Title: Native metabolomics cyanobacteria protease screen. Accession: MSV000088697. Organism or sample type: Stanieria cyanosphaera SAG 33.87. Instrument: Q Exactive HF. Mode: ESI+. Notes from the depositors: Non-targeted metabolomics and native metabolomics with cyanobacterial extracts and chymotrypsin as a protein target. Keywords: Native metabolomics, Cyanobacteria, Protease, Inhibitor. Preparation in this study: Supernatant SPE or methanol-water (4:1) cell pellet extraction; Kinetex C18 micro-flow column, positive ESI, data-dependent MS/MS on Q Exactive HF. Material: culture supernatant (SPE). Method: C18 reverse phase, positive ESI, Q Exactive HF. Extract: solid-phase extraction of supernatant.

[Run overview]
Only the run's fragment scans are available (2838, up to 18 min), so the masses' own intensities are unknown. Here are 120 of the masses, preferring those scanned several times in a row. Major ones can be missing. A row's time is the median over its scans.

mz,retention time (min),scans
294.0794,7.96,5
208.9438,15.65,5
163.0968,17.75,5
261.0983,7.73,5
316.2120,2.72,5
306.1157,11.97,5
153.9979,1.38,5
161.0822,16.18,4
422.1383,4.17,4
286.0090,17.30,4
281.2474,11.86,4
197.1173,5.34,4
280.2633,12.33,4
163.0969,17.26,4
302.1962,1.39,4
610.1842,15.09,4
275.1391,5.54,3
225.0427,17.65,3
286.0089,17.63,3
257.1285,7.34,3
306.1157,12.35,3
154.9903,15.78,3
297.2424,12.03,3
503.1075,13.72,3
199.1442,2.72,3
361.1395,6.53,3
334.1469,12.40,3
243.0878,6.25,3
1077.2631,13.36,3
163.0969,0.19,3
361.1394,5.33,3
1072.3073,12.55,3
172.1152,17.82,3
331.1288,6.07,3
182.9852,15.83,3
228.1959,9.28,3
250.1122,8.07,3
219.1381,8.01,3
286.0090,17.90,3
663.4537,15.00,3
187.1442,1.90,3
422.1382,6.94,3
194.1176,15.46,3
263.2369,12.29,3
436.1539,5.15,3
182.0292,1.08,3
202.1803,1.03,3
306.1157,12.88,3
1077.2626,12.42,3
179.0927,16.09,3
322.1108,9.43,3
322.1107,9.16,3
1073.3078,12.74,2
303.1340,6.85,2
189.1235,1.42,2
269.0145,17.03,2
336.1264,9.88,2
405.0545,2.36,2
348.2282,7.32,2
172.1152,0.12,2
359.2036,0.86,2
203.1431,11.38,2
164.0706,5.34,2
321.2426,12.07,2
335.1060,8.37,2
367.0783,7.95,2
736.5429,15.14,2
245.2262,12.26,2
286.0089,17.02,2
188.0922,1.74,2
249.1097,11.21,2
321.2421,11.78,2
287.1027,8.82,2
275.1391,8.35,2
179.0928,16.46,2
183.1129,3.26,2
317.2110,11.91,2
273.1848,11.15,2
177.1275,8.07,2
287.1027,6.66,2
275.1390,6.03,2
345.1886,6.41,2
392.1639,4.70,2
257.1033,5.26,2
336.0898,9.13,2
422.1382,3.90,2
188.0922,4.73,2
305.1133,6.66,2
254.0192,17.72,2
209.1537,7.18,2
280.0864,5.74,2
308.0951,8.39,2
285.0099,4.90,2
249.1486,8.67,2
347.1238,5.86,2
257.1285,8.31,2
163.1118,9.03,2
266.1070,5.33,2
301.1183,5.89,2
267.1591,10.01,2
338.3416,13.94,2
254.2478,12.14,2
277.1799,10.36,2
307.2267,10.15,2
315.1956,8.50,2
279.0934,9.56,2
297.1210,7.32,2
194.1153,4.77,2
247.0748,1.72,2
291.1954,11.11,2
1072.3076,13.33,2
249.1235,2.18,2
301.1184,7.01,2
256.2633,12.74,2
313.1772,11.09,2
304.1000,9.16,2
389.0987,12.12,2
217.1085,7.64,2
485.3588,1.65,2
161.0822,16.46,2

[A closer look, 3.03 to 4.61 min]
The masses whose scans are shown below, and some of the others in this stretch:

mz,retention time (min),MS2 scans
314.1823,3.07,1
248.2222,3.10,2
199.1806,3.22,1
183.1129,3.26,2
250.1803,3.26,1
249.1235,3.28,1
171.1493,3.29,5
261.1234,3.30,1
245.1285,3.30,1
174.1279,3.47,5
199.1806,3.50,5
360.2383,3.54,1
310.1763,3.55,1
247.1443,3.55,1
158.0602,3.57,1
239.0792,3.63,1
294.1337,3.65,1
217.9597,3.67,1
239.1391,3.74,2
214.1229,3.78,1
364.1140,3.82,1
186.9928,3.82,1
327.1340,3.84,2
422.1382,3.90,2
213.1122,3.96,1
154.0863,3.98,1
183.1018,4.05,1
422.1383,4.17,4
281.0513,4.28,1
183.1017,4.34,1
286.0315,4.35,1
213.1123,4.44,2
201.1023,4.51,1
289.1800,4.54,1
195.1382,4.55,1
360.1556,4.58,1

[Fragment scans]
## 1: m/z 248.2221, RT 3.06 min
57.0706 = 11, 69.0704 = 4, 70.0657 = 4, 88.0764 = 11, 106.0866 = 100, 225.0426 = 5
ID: Likely formula C13H29NO3 ([M+H]+, ion C13H30NO3+). (p = 0.82).
Peaks: 57.0706 C4H9+ | 88.0764 C4H10NO+ | 106.0866 C4H12NO2+

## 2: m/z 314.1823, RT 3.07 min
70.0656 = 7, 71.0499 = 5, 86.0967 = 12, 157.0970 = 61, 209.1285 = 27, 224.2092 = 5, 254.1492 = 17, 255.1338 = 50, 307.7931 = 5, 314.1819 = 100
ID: By mass alone: 86.0967 C5H12N+, 70.0656 C4H8N+.

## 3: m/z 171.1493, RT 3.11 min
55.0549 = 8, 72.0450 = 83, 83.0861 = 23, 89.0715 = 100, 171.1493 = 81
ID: Likely formula C9H18N2O ([M+H]+, ion C9H19N2O+). (p = 0.90).
Possible structures for C9H18N2O [M+H]+ (probability): 3-Cyclohexyl-1,1-dimethylurea, CN(C)C(=O)NC1CCCCC1 (28%) | not listed (72%)
Peaks: 55.0549 C4H7+ | 72.0450 C3H6NO+ (C6H13N lost) | 83.0861 C6H11+ (C3H8N2O lost) | 89.0715 C3H9N2O+ (C6H10 lost) | 171.1493 precursor

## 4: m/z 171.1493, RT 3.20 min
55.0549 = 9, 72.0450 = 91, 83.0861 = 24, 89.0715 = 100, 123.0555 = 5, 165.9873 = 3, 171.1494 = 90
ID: Likely formula C9H18N2O ([M+H]+, ion C9H19N2O+). (p = 0.90).
Possible structures for C9H18N2O [M+H]+ (probability): 3-Cyclohexyl-1,1-dimethylurea, CN(C)C(=O)NC1CCCCC1 (28%) | not listed (72%)
Peaks: 55.0549 C4H7+ | 72.0450 C3H6NO+ (C6H13N lost) | 83.0861 C6H11+ (C3H8N2O lost) | 89.0715 C3H9N2O+ (C6H10 lost) | 171.1494 precursor

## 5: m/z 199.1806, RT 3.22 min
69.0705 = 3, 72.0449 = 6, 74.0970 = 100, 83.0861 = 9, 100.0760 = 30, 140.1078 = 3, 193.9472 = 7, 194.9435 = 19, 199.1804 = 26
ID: Likely formula C11H22N2O ([M+H]+, ion C11H23N2O+). (p = 0.94). Class: Organic carbonic acids and derivatives.
Possible structures for C11H22N2O [M+H]+ (probability): 3-cyclohexyl-1,1-diethylurea, CCN(CC)C(=O)NC1CCCCC1 (20%) | not listed (80%)
Peaks: 72.0449 C3H6NO+ | 74.0970 C4H12N+ | 83.0861 C6H11+ | 100.0760 C5H10NO+ (C6H13N lost) | 199.1804 precursor

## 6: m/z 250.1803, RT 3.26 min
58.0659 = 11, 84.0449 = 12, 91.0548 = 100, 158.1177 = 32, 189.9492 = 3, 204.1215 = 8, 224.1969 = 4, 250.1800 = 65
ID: Likely formula C15H24NO2 ([M]+, ion C15H24NO2+). (p = 0.89). Class: Benzene and substituted derivatives.
Possible structures for C15H24NO2 [M]+ (probability): C[N+](C)(CCCCCC(=O)O)Cc1ccccc1 (in silico) (23%) | not listed (77%)
Peaks: 58.0659 C3H8N+ | 84.0449 C4H6NO+ | 91.0548 C7H7+ | 158.1177 C8H16NO2+ (C7H8 lost) | 250.1800 precursor

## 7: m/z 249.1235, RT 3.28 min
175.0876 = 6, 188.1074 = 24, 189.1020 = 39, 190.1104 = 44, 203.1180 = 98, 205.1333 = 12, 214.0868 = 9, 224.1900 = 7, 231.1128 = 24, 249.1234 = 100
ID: Likely formula C13H16N2O3 ([M+H]+, ion C13H17N2O3+). (p = 0.71).
Peaks: 175.0876 C10H11N2O+ (C3H6O2 lost) | 188.1074 C12H14NO+ (CH3NO2 lost) | 189.1020 C11H13N2O+ (C2H4O2 lost) | 190.1104 C11H14N2O+• | 203.1180 C12H15N2O+ (CH2O2 lost) | 205.1333 C12H17N2O+ (CO2 lost) | 214.0868 C13H12NO2+ (H2O + NH3 lost) | 231.1128 C13H15N2O2+ (H2O lost) | 249.1234 precursor

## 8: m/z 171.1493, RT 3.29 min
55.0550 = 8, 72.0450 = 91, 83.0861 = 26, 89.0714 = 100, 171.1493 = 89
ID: Likely formula C9H18N2O ([M+H]+, ion C9H19N2O+). (p = 0.91).
Possible structures for C9H18N2O [M+H]+ (probability): 3-Cyclohexyl-1,1-dimethylurea, CN(C)C(=O)NC1CCCCC1 (28%) | not listed (72%)
Peaks: 55.0550 C4H7+ | 72.0450 C3H6NO+ (C6H13N lost) | 83.0861 C6H11+ (C3H8N2O lost) | 89.0714 C3H9N2O+ (C6H10 lost) | 171.1493 precursor

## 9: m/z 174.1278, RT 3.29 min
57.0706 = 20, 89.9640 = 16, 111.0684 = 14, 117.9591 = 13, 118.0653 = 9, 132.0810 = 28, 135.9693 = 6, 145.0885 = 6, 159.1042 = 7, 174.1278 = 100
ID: Likely formula C12H15N ([M+H]+, ion C12H16N+). (p = 0.93).
Possible structures for C12H15N [M+H]+ (probability): 2,2,4-Trimethyl-1,2-dihydroquinoline, CC1=CC(C)(C)Nc2ccccc21 (44%) | 3-tert-butyl-1H-indole, CC(C)(C)c1c[nH]c2ccccc12 (10%) | 2-tert-butyl-3H-indole, CC(C)(C)C1=Nc2ccccc2C1 (9%) | not listed (37%)
Peaks: 57.0706 C4H9+ | 118.0653 C8H8N+ (C4H8 lost) | 132.0810 C9H10N+ (C3H6 lost) | 145.0885 C10H11N+• | 159.1042 C11H13N+• | 174.1278 precursor

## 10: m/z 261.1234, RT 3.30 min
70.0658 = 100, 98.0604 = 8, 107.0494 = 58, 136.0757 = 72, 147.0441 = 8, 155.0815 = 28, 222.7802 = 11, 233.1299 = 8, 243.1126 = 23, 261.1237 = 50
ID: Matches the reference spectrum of cyclo(tyrosyl-prolyl). Formula C14H16N2O3, ion [M+H]+, structure O=C1C(Cc2ccc(O)cc2)N=C(O)C2CCCN12.
Peaks: 70.0658 C4H8N+ pyrrolinium (proline/pyrrolidine immonium) | 98.0604 C5H8NO+ | 107.0494 C7H7O+ hydroxybenzyl | 136.0757 C8H10NO+ tyrosine immonium | 147.0441 C9H7O2+ | 155.0815 C7H11N2O2+ (piece *C1N=C(O)C2CCCN2C1=O) | 233.1299 C13H17N2O2+ (CO lost) | 261.1237 precursor

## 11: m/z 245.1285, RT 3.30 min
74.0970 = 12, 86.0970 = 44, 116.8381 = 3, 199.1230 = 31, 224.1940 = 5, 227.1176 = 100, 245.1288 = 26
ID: Ion formula C14H17N2O2+; adduct and structure open. (p = 1.00).
Peaks: 74.0970 C4H12N+ | 86.0970 C5H12N+ | 199.1230 C13H15N2+ (CH2O2 lost) | 227.1176 C14H15N2O+ (H2O lost) | 245.1288 precursor

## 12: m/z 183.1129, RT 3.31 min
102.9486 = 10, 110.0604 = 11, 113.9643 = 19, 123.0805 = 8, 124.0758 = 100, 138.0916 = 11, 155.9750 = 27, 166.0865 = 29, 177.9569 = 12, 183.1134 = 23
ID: Ion formula probably C9H15N2O2+. (p = 0.68).
Peaks: 110.0604 C6H8NO+ (C3H7NO lost) | 123.0805 C8H11O+ (CH4N2O lost) | 124.0758 C7H10NO+ (C2H5NO lost) | 138.0916 C8H12NO+ (CH3NO lost) | 166.0865 C9H12NO2+ (NH3 lost) | 183.1134 precursor

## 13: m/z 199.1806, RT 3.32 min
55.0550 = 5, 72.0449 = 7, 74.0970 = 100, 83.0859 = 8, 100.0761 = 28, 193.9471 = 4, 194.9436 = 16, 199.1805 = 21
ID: Likely formula C11H22N2O ([M+H]+, ion C11H23N2O+). (p = 0.95). Class: Organic carbonic acids and derivatives.
Possible structures for C11H22N2O [M+H]+ (probability): 3-cyclohexyl-1,1-diethylurea, CCN(CC)C(=O)NC1CCCCC1 (20%) | not listed (80%)
Peaks: 55.0550 C4H7+ | 72.0449 C3H6NO+ | 74.0970 C4H12N+ | 83.0859 C6H11+ | 100.0761 C5H10NO+ (C6H13N lost) | 199.1805 precursor

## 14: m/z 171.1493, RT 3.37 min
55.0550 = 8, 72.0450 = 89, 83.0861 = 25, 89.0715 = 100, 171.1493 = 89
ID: Likely formula C9H18N2O ([M+H]+, ion C9H19N2O+). (p = 0.91).
Possible structures for C9H18N2O [M+H]+ (probability): 3-Cyclohexyl-1,1-dimethylurea, CN(C)C(=O)NC1CCCCC1 (28%) | not listed (72%)
Peaks: 55.0550 C4H7+ | 72.0450 C3H6NO+ (C6H13N lost) | 83.0861 C6H11+ (C3H8N2O lost) | 89.0715 C3H9N2O+ (C6H10 lost) | 171.1493 precursor

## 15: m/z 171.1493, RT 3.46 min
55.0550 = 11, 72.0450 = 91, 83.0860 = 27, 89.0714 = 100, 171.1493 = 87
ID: Likely formula C9H18N2O ([M+H]+, ion C9H19N2O+). (p = 0.90).
Possible structures for C9H18N2O [M+H]+ (probability): 3-Cyclohexyl-1,1-dimethylurea, CN(C)C(=O)NC1CCCCC1 (28%) | not listed (72%)
Peaks: 55.0550 C4H7+ | 72.0450 C3H6NO+ (C6H13N lost) | 83.0860 C6H11+ (C3H8N2O lost) | 89.0714 C3H9N2O+ (C6H10 lost) | 171.1493 precursor

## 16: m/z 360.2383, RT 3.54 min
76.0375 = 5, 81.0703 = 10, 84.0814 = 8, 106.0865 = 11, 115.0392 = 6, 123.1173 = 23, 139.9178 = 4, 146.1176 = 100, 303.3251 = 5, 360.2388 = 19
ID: Likely formula C18H33NO6 ([M+H]+, ion C18H34NO6+). (p = 0.92).
Possible structures for C18H33NO6 [M+H]+ (probability): COC(=O)CCC(=O)OC1CC(C)(C)N(OCC(C)(C)O)C(C)(C)C1 (4%) | CC(C)(O)CON1C(C)(C)CC(OC(=O)CCCC(=O)O)CC1(C)C (3%) | CC1(C)CC(O)CC(C)(C)N1CCOCCOC(=O)CCCC(=O)O (in silico) (3%) | not listed (90%)
Peaks: 81.0703 C6H9+ | 84.0814 C5H10N+ | 106.0865 C4H12NO2+ | 115.0392 C5H7O3+ | 123.1173 C9H15+ | 146.1176 C7H16NO2+ | 360.2388 precursor

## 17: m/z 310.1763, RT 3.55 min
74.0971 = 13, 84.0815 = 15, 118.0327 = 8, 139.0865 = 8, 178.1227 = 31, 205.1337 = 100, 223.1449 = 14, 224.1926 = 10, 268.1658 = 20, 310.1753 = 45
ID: Likely formula C15H23N3O4 ([M+H]+, ion C15H24N3O4+). (p = 0.87). Class: Carboxylic acids and derivatives.
Peaks: 74.0971 C4H12N+ | 84.0815 C5H10N+ | 139.0865 C7H11N2O+ | 178.1227 C11H16NO+ | 205.1337 C12H17N2O+ | 223.1449 C12H19N2O2+ (C3H5NO2 lost) | 268.1658 C13H22N3O3+ (C2H2O lost) | 310.1753 precursor

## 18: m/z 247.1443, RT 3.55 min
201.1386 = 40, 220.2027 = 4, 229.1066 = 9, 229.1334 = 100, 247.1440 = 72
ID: Ion formula C14H19N2O2+; adduct and structure open. (p = 1.00).
Peaks: 201.1386 C13H17N2+ (CH2O2 lost) | 229.1334 C14H17N2O+ (H2O lost) | 247.1440 precursor

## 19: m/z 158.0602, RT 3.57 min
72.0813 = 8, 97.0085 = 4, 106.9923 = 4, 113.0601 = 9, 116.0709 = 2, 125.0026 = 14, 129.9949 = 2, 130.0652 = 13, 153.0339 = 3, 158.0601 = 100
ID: Ion formula probably C10H8NO+. This spectrum alone may not be enough to confirm it.

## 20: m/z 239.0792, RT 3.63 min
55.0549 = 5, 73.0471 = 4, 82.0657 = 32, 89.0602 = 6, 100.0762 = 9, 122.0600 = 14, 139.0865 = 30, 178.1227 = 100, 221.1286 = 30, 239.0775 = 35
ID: By mass alone: 139.0865 C7H11N2O+, 122.0600 C7H8NO+, 100.0762 C5H10NO+, 89.0602 C4H9O2+, 82.0657 C5H8N+.

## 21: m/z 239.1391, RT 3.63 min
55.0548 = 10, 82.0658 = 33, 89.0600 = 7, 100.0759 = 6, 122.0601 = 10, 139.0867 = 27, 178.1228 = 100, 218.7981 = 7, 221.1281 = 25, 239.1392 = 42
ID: Ion formula C12H19N2O3+; adduct and structure open. (p = 0.98).
Peaks: 55.0548 C4H7+ | 82.0658 C5H8N+ | 100.0759 C5H10NO+ | 122.0601 C7H8NO+ | 139.0867 C7H11N2O+ | 178.1228 C11H16NO+ (CH3NO2 lost) | 221.1281 C12H17N2O2+ (H2O lost) | 239.1392 precursor

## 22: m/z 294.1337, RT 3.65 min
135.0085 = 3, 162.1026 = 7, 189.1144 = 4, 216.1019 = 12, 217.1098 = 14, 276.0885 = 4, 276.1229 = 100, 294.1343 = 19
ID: Ion formula C15H20NO5+; adduct and structure open. (p = 1.00).
Peaks: 216.1019 C13H14NO2+ (C2H6O3 lost) | 217.1098 C13H15NO2+• | 276.1229 C15H18NO4+ (H2O lost) | 294.1343 precursor

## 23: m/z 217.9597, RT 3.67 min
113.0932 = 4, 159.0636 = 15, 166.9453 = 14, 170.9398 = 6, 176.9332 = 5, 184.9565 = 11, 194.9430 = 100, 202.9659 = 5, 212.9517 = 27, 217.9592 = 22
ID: Likely inorganic or metal-containing ion. (p = 0.80)

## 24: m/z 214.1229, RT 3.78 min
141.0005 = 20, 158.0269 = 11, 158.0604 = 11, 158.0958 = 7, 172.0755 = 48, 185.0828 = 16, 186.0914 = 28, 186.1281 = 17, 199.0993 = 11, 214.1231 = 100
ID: Ion formula C14H16NO+; adduct and structure open. (p = 0.99).
Peaks: 158.0604 C10H8NO+ (C4H8 lost) | 172.0755 C11H10NO+ (C3H6 lost) | 186.0914 C12H12NO+ (C2H4 lost) | 186.1281 C13H16N+ (CO lost) | 199.0993 C13H13NO+• | 214.1231 precursor

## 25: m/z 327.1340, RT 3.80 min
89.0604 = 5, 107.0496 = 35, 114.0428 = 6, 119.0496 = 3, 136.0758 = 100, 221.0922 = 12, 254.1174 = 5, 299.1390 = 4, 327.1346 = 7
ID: [M+H]+ of C18H18N2O4; probably O=C1NC(Cc2ccc(O)cc2)C(=O)NC1Cc1ccc(O)cc1 or a near isomer. (p = 0.78).
Peaks: 107.0496 C7H7O+ | 136.0758 C8H10NO+ | 221.0922 C11H13N2O3+ | 254.1174 C16H16NO2+ (C2H3NO2 lost) | 299.1390 C17H19N2O3+ (CO lost) | 327.1346 precursor

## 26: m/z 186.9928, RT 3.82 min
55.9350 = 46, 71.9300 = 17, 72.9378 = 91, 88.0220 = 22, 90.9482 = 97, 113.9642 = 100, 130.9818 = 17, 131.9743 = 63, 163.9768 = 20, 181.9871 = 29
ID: Likely inorganic or metal-containing ion. (p = 0.80)

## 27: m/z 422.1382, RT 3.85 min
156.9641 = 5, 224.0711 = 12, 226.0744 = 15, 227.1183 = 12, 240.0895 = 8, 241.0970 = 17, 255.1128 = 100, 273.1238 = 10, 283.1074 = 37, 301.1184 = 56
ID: Ion formula C19H24N3O6S+; adduct and structure open. (p = 0.96).
Peaks: 226.0744 C7H16NO5S+ | 227.1183 C14H15N2O+ | 241.0970 C14H13N2O2+ | 255.1128 C15H15N2O2+ | 273.1238 C15H17N2O3+ | 301.1184 C16H17N2O4+

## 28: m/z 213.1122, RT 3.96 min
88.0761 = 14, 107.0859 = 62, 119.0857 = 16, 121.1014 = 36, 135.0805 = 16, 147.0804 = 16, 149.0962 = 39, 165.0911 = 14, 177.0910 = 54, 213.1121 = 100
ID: Likely formula C11H16O4 ([M+H]+, ion C11H17O4+). (p = 0.90).
Peaks: 107.0859 C8H11+ | 119.0857 C9H11+ (C2H6O4 lost) | 121.1014 C9H13+ (C2H4O4 lost) | 135.0805 C9H11O+ (C2H6O3 lost) | 147.0804 C10H11O+ | 149.0962 C10H13O+ (CH2O2 + H2O lost) | 165.0911 C10H13O2+ (CH4O2 lost) | 177.0910 C11H13O2+ (2 H2O lost) | 213.1121 precursor

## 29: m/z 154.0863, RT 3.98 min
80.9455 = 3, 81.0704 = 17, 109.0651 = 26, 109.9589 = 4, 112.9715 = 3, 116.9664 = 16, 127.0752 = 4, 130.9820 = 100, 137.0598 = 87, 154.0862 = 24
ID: Ion formula C8H12NO2+; adduct and structure open. (p = 0.99).
Peaks: 81.0704 C6H9+ (C2H3NO2 lost) | 109.0651 C7H9O+ (CH3NO lost) | 127.0752 C7H11O2+ (HCN lost) | 137.0598 C8H9O2+ (NH3 lost) | 154.0862 precursor

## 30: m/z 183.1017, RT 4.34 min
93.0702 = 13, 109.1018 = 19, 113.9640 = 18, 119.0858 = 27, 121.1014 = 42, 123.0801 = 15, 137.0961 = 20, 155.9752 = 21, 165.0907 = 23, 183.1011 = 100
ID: Likely formula C10H14O3 ([M+H]+, ion C10H15O3+). (p = 0.89).
Peaks: 93.0702 C7H9+ (C3H6O3 lost) | 109.1018 C8H13+ (C2H2O3 lost) | 119.0858 C9H11+ (CH2O2 + H2O lost) | 121.1014 C9H13+ (CH2O3 lost) | 123.0801 C8H11O+ (C2H4O2 lost) | 137.0961 C9H13O+ (CH2O2 lost) | 165.0907 C10H13O2+ (H2O lost) | 183.1011 precursor

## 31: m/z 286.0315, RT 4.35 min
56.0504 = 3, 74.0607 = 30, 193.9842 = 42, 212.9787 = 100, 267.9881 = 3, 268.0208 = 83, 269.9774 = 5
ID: Candidate ion formulas, none certain: C10H12N3O3S2+, score 0.86. Top candidate: [M+H]+ of C10H11N3O3S2. Under C10H12N3O3S2+: assigned ions: 268.0208 C10H10N3O2S2+, 212.9787 C7H5N2O2S2+, 193.9842 C7H4N3S2+, 74.0607 C3H8NO+. Mass differences fit H2O to 268.0208.

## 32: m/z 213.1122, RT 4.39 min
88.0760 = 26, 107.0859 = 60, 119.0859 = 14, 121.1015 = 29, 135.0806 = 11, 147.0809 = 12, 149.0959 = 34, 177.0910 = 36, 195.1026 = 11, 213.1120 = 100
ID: Likely formula C11H16O4 ([M+H]+, ion C11H17O4+). (p = 0.90).
Peaks: 107.0859 C8H11+ | 119.0859 C9H11+ (C2H6O4 lost) | 121.1015 C9H13+ (C2H4O4 lost) | 135.0806 C9H11O+ (C2H6O3 lost) | 147.0809 C10H11O+ | 149.0959 C10H13O+ (CH2O2 + H2O lost) | 177.0910 C11H13O2+ (2 H2O lost) | 195.1026 C11H15O3+ (H2O lost) | 213.1120 precursor

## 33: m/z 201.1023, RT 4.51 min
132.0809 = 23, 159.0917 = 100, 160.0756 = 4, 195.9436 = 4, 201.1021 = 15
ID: Ion formula C12H13N2O+; adduct and structure open. (p = 0.99).
Peaks: 132.0809 C9H10N+ (C3H3NO lost) | 159.0917 C10H11N2+ (C2H2O lost) | 160.0756 C10H10NO+ (C2H3N lost) | 201.1021 precursor

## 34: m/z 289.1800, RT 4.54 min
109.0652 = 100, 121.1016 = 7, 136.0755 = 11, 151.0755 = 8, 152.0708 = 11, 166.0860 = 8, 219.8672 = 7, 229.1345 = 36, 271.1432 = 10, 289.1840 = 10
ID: Ion formula probably C18H25O3+. (p = 0.81).
Possible structures for C18H24O3 [M+H]+ (probability): CC12CCC3C(CCC4=CC(=O)CC43C)C1CCC(=O)O2 (16%) | CC12CC(O)C3C4CCC(=O)C=C4CCC3C1CCC2=O (14%) | C=CC1C2CCC3=CC(=O)CCC3C2CCC1(C)C(=O)O (11%) | not listed (59%)
Peaks: 109.0652 C7H9O+ | 121.1016 C9H13+ | 151.0755 C9H11O2+ | 289.1840 precursor

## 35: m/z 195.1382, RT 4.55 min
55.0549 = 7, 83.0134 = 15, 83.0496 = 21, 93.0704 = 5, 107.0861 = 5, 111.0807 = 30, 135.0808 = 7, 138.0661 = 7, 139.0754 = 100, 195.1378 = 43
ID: Likely formula C12H18O2 ([M+H]+, ion C12H19O2+). (p = 0.84).
Possible structures for C12H18O2 [M+H]+ (probability): 2,9-dimethyldeca-2,8-diene-4,7-dione, CC(C)=CC(=O)CCC(=O)C=C(C)C (39%) | not listed (61%)
Peaks: 55.0549 C4H7+ | 83.0134 C4H3O2+ | 83.0496 C5H7O+ | 93.0704 C7H9+ | 107.0861 C8H11+ (C4H8O2 lost) | 111.0807 C7H11O+ (C5H8O lost) | 135.0808 C9H11O+ (C3H8O lost) | 139.0754 C8H11O2+ (C4H8 lost) | 195.1378 precursor

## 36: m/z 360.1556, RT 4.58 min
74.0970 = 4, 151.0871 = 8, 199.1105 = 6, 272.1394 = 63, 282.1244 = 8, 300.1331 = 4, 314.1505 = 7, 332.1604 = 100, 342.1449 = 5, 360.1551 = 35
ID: Likely formula C18H21N3O5 ([M+H]+, ion C18H22N3O5+). (p = 0.79).
Peaks: 74.0970 C4H12N+ | 151.0871 C8H11N2O+ | 272.1394 C15H18N3O2+ (C3H4O3 lost) | 282.1244 C16H16N3O2+ (C2H6O3 lost) | 314.1505 C17H20N3O3+ (CH2O2 lost) | 332.1604 C17H22N3O4+ (CO lost) | 342.1449 C18H20N3O4+ (H2O lost) | 360.1551 precursor

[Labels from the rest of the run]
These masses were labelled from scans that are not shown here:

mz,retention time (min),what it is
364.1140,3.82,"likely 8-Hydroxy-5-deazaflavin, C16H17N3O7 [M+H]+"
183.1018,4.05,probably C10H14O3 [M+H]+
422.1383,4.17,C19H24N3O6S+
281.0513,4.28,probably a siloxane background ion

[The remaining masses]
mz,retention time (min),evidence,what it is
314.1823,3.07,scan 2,unlabelled
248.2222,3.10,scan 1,probably C13H29NO3 [M+H]+
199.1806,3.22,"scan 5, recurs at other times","probably C11H22N2O [M+H]+ (perhaps background, or a peak's tail)"
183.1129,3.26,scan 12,tentatively C9H15N2O2+
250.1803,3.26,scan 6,probably C15H24NO2 [M]+
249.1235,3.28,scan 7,probably C13H16N2O3 [M+H]+
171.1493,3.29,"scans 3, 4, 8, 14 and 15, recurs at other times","probably C9H18N2O [M+H]+ (perhaps background, or a peak's tail)"
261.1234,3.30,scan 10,"putatively cyclo(tyrosyl-prolyl), C14H16N2O3 [M+H]+"
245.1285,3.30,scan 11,C14H17N2O2+
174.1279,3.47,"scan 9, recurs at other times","probably C12H15N [M+H]+ (perhaps background, or a peak's tail)"
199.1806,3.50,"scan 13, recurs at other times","probably C11H22N2O [M+H]+ (perhaps background, or a peak's tail)"
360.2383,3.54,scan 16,probably C18H33NO6 [M+H]+
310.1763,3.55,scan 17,probably C15H23N3O4 [M+H]+
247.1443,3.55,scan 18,C14H19N2O2+
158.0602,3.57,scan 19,tentatively C10H8NO+
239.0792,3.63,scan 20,unlabelled
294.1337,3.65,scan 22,C15H20NO5+
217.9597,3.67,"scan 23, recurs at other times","probably an inorganic or metal-containing ion (perhaps background, or a peak's tail)"
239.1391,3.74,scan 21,C12H19N2O3+
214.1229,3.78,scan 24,C14H16NO+
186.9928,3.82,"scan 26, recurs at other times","probably an inorganic or metal-containing ion (perhaps background, or a peak's tail)"
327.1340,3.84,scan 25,"likely O=C1NC(Cc2ccc(O)cc2)C(=O)NC1Cc1ccc(O)cc1 or an isomer, C18H18N2O4 [M+H]+"
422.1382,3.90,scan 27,C19H24N3O6S+
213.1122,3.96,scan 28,probably C11H16O4 [M+H]+
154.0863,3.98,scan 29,C8H12NO2+
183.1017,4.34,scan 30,probably C10H14O3 [M+H]+
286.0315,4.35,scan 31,unlabelled
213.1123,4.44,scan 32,probably C11H16O4 [M+H]+
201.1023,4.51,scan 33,C12H13N2O+
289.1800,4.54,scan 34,tentatively C18H25O3+
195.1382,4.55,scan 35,probably C12H18O2 [M+H]+
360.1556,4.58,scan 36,probably C18H21N3O5 [M+H]+